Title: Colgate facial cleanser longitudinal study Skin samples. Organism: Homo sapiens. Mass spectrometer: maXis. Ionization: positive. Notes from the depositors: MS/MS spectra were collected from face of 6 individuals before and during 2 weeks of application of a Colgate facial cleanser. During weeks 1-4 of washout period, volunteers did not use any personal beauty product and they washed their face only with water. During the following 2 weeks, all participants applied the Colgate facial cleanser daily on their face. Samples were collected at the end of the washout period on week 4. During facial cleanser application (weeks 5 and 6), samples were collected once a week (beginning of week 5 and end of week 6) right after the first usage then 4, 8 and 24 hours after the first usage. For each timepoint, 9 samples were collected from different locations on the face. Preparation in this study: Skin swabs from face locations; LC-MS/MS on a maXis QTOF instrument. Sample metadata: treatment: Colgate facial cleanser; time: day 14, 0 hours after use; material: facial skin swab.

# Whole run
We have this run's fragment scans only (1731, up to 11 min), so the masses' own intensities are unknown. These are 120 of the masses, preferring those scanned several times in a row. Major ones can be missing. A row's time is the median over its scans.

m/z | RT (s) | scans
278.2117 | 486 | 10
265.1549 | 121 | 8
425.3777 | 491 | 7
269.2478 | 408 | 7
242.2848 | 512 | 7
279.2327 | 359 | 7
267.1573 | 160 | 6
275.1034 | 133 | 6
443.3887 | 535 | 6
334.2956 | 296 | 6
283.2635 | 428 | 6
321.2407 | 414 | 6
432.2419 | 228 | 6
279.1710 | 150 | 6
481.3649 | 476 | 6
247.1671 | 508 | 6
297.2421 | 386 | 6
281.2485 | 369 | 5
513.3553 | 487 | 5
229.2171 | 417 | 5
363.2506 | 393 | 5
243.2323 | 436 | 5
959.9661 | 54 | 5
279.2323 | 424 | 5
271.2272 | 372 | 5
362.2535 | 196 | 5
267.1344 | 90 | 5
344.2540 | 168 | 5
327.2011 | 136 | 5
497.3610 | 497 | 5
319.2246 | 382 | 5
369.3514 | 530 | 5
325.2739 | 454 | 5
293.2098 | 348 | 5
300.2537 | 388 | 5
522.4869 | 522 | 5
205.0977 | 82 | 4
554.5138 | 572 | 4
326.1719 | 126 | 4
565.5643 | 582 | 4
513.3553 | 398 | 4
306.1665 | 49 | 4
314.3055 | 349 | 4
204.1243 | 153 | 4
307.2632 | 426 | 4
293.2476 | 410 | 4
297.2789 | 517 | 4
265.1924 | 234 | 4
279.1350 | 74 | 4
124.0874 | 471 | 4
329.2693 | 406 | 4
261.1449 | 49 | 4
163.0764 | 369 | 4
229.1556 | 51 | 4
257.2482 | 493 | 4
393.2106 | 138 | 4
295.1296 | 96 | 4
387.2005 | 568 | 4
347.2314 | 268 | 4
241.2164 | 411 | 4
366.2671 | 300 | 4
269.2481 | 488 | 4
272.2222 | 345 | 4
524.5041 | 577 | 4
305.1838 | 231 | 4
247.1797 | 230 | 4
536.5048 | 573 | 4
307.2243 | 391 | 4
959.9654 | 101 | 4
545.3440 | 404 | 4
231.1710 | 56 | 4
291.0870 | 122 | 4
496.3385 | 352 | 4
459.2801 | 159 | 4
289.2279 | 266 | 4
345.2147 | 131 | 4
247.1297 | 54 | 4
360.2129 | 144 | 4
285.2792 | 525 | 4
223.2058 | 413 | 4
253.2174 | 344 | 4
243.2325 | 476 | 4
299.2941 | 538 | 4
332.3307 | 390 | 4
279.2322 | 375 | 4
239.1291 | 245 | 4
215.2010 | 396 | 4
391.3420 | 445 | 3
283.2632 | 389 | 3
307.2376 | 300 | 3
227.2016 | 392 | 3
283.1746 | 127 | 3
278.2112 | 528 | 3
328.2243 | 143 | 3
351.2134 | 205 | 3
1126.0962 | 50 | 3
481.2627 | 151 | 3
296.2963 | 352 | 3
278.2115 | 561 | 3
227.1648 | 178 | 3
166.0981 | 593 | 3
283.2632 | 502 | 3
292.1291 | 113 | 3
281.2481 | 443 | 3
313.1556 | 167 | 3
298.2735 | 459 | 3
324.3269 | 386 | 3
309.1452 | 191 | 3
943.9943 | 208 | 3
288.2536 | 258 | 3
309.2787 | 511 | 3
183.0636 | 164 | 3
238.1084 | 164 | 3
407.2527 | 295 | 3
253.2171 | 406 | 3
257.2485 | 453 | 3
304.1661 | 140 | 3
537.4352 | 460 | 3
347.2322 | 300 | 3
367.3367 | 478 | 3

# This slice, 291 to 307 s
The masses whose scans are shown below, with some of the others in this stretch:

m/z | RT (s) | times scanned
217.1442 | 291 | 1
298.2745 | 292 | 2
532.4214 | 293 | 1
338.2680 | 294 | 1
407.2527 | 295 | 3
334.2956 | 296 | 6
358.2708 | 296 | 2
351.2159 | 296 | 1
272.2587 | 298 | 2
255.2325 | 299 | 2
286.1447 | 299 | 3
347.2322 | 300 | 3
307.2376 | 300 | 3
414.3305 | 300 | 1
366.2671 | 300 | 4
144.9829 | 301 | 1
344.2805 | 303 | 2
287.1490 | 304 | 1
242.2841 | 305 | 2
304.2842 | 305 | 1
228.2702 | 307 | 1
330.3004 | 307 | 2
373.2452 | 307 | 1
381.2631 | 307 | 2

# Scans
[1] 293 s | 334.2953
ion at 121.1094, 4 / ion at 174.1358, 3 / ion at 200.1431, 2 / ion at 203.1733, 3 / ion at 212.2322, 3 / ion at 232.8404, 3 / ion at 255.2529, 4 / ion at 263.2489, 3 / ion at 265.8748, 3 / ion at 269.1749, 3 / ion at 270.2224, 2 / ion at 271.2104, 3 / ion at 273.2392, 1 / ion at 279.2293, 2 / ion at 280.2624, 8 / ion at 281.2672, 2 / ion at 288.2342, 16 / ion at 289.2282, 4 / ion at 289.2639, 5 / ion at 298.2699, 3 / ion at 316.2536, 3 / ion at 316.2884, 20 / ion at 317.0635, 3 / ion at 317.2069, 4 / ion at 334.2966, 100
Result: Best ion formula, uncertain: C18H40NO4+. A better scan would help confirm this.

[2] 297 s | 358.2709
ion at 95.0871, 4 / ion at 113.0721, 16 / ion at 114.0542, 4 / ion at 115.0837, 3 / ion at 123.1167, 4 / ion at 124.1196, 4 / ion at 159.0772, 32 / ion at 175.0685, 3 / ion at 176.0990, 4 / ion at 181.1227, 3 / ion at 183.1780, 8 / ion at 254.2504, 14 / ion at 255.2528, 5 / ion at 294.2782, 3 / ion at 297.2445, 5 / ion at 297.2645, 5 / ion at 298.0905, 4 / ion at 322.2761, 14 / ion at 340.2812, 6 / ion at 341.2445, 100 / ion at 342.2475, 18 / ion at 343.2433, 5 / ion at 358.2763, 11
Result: Best ion formula, uncertain: C18H36N3O4+. A better scan would help confirm this.
Peak formulas, by exact mass:
  m/z 114.0542 C5H8NO2+
  m/z 159.0772 C6H11N2O3+ loss of C12H25NO
  m/z 341.2445 C18H33N2O4+ loss of NH3

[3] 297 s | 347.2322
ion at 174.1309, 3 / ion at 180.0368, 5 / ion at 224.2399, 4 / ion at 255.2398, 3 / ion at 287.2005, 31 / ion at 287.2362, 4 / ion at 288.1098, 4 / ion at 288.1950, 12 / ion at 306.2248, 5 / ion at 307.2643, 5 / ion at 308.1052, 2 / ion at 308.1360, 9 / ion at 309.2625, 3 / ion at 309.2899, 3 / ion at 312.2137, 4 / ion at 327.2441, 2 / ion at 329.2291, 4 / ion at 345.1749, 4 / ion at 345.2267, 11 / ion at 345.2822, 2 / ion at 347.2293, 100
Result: Best ion formula, uncertain: C20H31N2O3+.

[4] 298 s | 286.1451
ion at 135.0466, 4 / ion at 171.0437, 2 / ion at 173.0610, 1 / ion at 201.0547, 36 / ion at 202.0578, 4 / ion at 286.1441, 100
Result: Ion formula C17H20NO3+; adduct and structure open. Class: Benzodioxoles. A better scan would help confirm this.
Peak formulas, by exact mass:
  m/z 171.0437 C11H7O2+ loss of C6H13NO
  m/z 201.0547 C12H9O3+ loss of C5H11N
  m/z 286.1441 precursor

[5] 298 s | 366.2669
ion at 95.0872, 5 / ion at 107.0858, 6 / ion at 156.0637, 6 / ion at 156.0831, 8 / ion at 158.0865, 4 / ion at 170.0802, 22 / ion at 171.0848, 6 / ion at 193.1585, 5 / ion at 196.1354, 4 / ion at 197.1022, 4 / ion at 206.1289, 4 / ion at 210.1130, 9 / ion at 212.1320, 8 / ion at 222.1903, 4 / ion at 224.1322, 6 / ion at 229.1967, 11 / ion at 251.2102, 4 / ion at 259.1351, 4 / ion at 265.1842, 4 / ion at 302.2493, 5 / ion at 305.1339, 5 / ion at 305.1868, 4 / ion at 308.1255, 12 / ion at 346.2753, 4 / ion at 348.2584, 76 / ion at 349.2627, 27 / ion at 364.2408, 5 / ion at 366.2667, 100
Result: Best ion formula, uncertain: C18H40NO4S+. Class: Organic sulfonic acids and derivatives.
Peak formulas, by exact mass:
  m/z 107.0858 C8H11+
  m/z 156.0831 C8H14NS+
  m/z 193.1585 C13H21O+
  m/z 224.1322 C9H22NO3S+ loss of C9H18O
  m/z 229.1967 C14H29S+ loss of C4H11NO4
  m/z 265.1842 C13H29O3S+ loss of C5H11NO
  m/z 302.2493 C17H36NOS+ loss of CH2O2 + H2O
  m/z 348.2584 C18H38NO3S+ loss of H2O
  m/z 366.2667 precursor

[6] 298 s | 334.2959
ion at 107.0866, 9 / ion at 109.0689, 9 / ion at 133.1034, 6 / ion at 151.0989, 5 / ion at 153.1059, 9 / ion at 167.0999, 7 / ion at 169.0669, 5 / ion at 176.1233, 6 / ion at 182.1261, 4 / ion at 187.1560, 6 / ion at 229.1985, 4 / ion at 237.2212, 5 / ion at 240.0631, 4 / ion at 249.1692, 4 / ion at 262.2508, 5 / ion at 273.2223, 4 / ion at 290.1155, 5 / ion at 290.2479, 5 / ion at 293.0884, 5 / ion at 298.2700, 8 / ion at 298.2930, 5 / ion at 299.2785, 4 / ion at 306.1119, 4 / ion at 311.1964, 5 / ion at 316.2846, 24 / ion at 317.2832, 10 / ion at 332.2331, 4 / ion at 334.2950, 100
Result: Best ion formula, uncertain: C18H40NO4+. A better scan would help confirm this.

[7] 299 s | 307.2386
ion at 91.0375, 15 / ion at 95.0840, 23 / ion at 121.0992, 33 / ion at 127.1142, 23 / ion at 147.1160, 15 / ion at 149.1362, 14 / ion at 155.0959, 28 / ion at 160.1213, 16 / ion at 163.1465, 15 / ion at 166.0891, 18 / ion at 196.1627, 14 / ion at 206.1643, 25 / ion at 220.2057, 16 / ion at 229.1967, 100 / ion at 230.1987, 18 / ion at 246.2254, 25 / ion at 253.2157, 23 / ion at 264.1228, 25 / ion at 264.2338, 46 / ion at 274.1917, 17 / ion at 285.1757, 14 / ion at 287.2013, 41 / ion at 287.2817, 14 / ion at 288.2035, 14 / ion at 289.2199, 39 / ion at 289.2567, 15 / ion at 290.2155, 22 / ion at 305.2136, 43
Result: Precursor loses HNCO to 264.2338. Fragments with one fitting formula: 91.0375 C3H7O3+.

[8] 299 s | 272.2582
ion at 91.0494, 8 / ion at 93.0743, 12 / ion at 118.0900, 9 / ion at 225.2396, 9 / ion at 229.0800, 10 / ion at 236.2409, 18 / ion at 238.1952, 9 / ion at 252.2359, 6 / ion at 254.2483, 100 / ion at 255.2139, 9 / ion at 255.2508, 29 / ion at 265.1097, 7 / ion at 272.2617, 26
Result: Ion C16H34NO2+, likely [M+H]+ of C16H33NO2; structure open. A better scan would help confirm this.
Peak formulas, by exact mass:
  m/z 254.2483 C16H32NO+ loss of H2O

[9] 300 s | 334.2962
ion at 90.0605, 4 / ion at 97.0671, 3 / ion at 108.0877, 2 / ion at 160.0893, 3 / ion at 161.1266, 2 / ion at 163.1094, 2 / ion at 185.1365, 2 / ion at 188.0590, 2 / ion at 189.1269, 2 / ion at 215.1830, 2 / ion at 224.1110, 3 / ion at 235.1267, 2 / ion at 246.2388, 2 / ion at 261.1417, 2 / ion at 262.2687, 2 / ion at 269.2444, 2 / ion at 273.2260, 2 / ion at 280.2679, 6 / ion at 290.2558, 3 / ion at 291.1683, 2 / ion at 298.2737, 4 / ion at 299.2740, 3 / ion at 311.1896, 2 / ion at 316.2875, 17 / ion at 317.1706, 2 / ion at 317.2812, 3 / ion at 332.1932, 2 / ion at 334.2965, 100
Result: Ion formula C18H40NO4+; adduct and structure open. A better scan would help confirm this.

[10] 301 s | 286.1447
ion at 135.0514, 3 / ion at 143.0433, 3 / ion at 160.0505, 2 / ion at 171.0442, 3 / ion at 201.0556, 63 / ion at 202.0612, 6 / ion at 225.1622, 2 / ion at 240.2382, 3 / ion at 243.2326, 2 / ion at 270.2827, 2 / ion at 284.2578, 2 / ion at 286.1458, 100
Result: Ion formula C17H20NO3+; adduct and structure open. A better scan would help confirm this.
Peak formulas, by exact mass:
  m/z 171.0442 C11H7O2+ loss of C6H13NO
  m/z 201.0556 C12H9O3+ loss of C5H11N
  m/z 286.1458 precursor

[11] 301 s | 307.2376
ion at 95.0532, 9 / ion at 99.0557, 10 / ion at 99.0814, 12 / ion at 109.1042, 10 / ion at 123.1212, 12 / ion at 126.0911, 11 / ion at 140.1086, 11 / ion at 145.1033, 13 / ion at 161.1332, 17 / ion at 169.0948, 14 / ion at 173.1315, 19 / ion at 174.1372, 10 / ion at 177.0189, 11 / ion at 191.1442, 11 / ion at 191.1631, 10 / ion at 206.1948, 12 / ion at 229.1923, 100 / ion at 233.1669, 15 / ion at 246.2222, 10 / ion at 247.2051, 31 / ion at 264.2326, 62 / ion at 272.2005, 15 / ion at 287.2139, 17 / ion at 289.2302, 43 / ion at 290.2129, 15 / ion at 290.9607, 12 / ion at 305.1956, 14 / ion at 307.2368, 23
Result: Best ion formula, uncertain: C18H31N2O2+.
Peak formulas, by exact mass:
  m/z 99.0557 C4H7N2O+
  m/z 99.0814 C6H11O+
  m/z 126.0911 C7H12NO+ loss of C11H19NO
  m/z 161.1332 C12H17+ loss of C6H14N2O2
  m/z 173.1315 C13H17+ loss of C5H14N2O2
  m/z 191.1442 C13H19O+ loss of C5H12N2O
  m/z 229.1923 C12H25N2O2+ loss of C6H6
  m/z 246.2222 C17H28N+ loss of CH3NO2
  m/z 247.2051 C17H27O+ loss of CH4N2O
  m/z 264.2326 C17H30NO+ loss of HNCO
  m/z 272.2005 C18H26NO+ loss of H2O + NH3
  m/z 290.2129 C18H28NO2+ loss of NH3
  m/z 307.2368 precursor

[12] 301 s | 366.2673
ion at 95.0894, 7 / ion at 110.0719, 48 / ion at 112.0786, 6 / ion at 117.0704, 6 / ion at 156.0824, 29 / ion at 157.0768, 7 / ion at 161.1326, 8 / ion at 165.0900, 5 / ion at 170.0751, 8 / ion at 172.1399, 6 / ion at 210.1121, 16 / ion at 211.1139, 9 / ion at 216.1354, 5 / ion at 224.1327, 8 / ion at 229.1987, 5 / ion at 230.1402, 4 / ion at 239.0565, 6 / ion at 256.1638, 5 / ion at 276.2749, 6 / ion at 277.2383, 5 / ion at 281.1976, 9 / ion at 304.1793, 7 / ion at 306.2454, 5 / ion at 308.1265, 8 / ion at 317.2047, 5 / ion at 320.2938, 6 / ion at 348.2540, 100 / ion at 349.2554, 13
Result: Tentative formulas, best first: C18H40NO4S+ 0.20. Fragments with one fitting formula: 161.1326 C12H17+, 117.0704 C9H9+.

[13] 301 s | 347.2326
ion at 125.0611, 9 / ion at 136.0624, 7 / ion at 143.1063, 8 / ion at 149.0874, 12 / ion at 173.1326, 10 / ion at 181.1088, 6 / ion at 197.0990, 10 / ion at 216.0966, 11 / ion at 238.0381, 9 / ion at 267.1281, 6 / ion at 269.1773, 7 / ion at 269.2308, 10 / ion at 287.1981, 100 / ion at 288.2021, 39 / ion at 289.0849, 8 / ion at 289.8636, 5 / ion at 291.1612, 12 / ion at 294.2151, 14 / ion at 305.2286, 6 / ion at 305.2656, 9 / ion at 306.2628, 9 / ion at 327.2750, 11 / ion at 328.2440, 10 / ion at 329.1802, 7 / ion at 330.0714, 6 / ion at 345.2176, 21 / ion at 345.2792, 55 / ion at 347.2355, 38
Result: Best ion formula, uncertain: C20H31N2O3+.

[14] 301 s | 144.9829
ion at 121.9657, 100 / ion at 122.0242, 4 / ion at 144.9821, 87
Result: Best ion formula, uncertain: C5H2N2NaS+. A better scan would help confirm this.

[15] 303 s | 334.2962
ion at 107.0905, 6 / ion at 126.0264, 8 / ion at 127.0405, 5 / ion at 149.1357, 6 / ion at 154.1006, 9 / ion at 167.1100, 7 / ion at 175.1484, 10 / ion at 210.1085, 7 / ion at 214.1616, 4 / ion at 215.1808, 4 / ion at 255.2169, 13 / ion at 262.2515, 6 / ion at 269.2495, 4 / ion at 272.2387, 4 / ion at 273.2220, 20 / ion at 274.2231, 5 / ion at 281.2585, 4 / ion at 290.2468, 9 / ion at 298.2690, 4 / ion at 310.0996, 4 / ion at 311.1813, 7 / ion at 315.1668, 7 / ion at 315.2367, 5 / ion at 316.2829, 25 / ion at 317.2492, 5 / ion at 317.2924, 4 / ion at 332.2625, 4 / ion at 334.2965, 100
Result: Best ion formula, uncertain: C18H40NO4+. A better scan would help confirm this.

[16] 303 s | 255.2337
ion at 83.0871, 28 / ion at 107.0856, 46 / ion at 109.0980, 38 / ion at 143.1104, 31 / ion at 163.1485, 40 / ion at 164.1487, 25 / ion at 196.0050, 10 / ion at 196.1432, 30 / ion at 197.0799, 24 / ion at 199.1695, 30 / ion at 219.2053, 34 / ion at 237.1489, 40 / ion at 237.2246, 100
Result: Best ion formula, uncertain: C16H31O2+. A better scan would help confirm this.

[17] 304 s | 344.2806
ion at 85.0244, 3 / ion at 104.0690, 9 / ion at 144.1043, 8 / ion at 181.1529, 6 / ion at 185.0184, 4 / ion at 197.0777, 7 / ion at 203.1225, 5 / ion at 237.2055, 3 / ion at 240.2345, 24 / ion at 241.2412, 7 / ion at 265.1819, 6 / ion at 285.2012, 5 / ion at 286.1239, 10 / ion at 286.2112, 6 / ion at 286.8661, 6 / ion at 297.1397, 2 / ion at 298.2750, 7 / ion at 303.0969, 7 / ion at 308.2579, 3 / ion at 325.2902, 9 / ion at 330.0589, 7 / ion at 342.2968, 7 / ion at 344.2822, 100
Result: Best ion formula, uncertain: C19H38NO4+. A better scan would help confirm this.

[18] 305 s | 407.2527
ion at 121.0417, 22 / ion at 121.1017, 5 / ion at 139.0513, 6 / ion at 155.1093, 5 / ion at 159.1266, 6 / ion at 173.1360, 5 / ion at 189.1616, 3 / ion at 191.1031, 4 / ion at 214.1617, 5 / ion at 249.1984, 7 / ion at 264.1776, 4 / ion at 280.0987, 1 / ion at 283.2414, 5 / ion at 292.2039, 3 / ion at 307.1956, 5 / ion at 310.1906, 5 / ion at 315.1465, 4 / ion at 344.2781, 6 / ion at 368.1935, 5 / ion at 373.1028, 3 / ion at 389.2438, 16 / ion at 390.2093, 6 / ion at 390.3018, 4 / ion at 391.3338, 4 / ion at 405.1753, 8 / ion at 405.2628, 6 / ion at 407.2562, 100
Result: Precursor loses H2O to 389.2438. Fragments with one fitting formula: 121.1017 C9H13+.

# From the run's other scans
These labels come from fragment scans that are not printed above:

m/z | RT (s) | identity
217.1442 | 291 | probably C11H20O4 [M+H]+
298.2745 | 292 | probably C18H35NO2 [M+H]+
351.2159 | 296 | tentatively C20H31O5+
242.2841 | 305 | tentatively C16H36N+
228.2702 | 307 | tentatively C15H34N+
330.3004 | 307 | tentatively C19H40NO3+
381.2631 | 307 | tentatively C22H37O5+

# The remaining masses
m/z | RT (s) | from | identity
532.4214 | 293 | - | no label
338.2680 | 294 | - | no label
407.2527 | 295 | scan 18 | no label
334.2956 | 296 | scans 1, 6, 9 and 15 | tentatively C18H40NO4+
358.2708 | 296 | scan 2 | tentatively C18H36N3O4+
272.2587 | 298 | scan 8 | probably C16H33NO2 [M+H]+
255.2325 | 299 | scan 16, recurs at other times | tentatively C16H31O2+ (perhaps background, or a peak's tail)
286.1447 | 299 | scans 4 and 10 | probably C17H20NO3+
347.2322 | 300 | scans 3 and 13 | tentatively C20H31N2O3+
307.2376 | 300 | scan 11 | tentatively C18H31N2O2+
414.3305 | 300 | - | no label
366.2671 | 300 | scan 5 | tentatively C18H40NO4S+
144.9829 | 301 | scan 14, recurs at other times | tentatively C5H2N2NaS+ (perhaps background, or a peak's tail)
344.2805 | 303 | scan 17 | tentatively C19H38NO4+
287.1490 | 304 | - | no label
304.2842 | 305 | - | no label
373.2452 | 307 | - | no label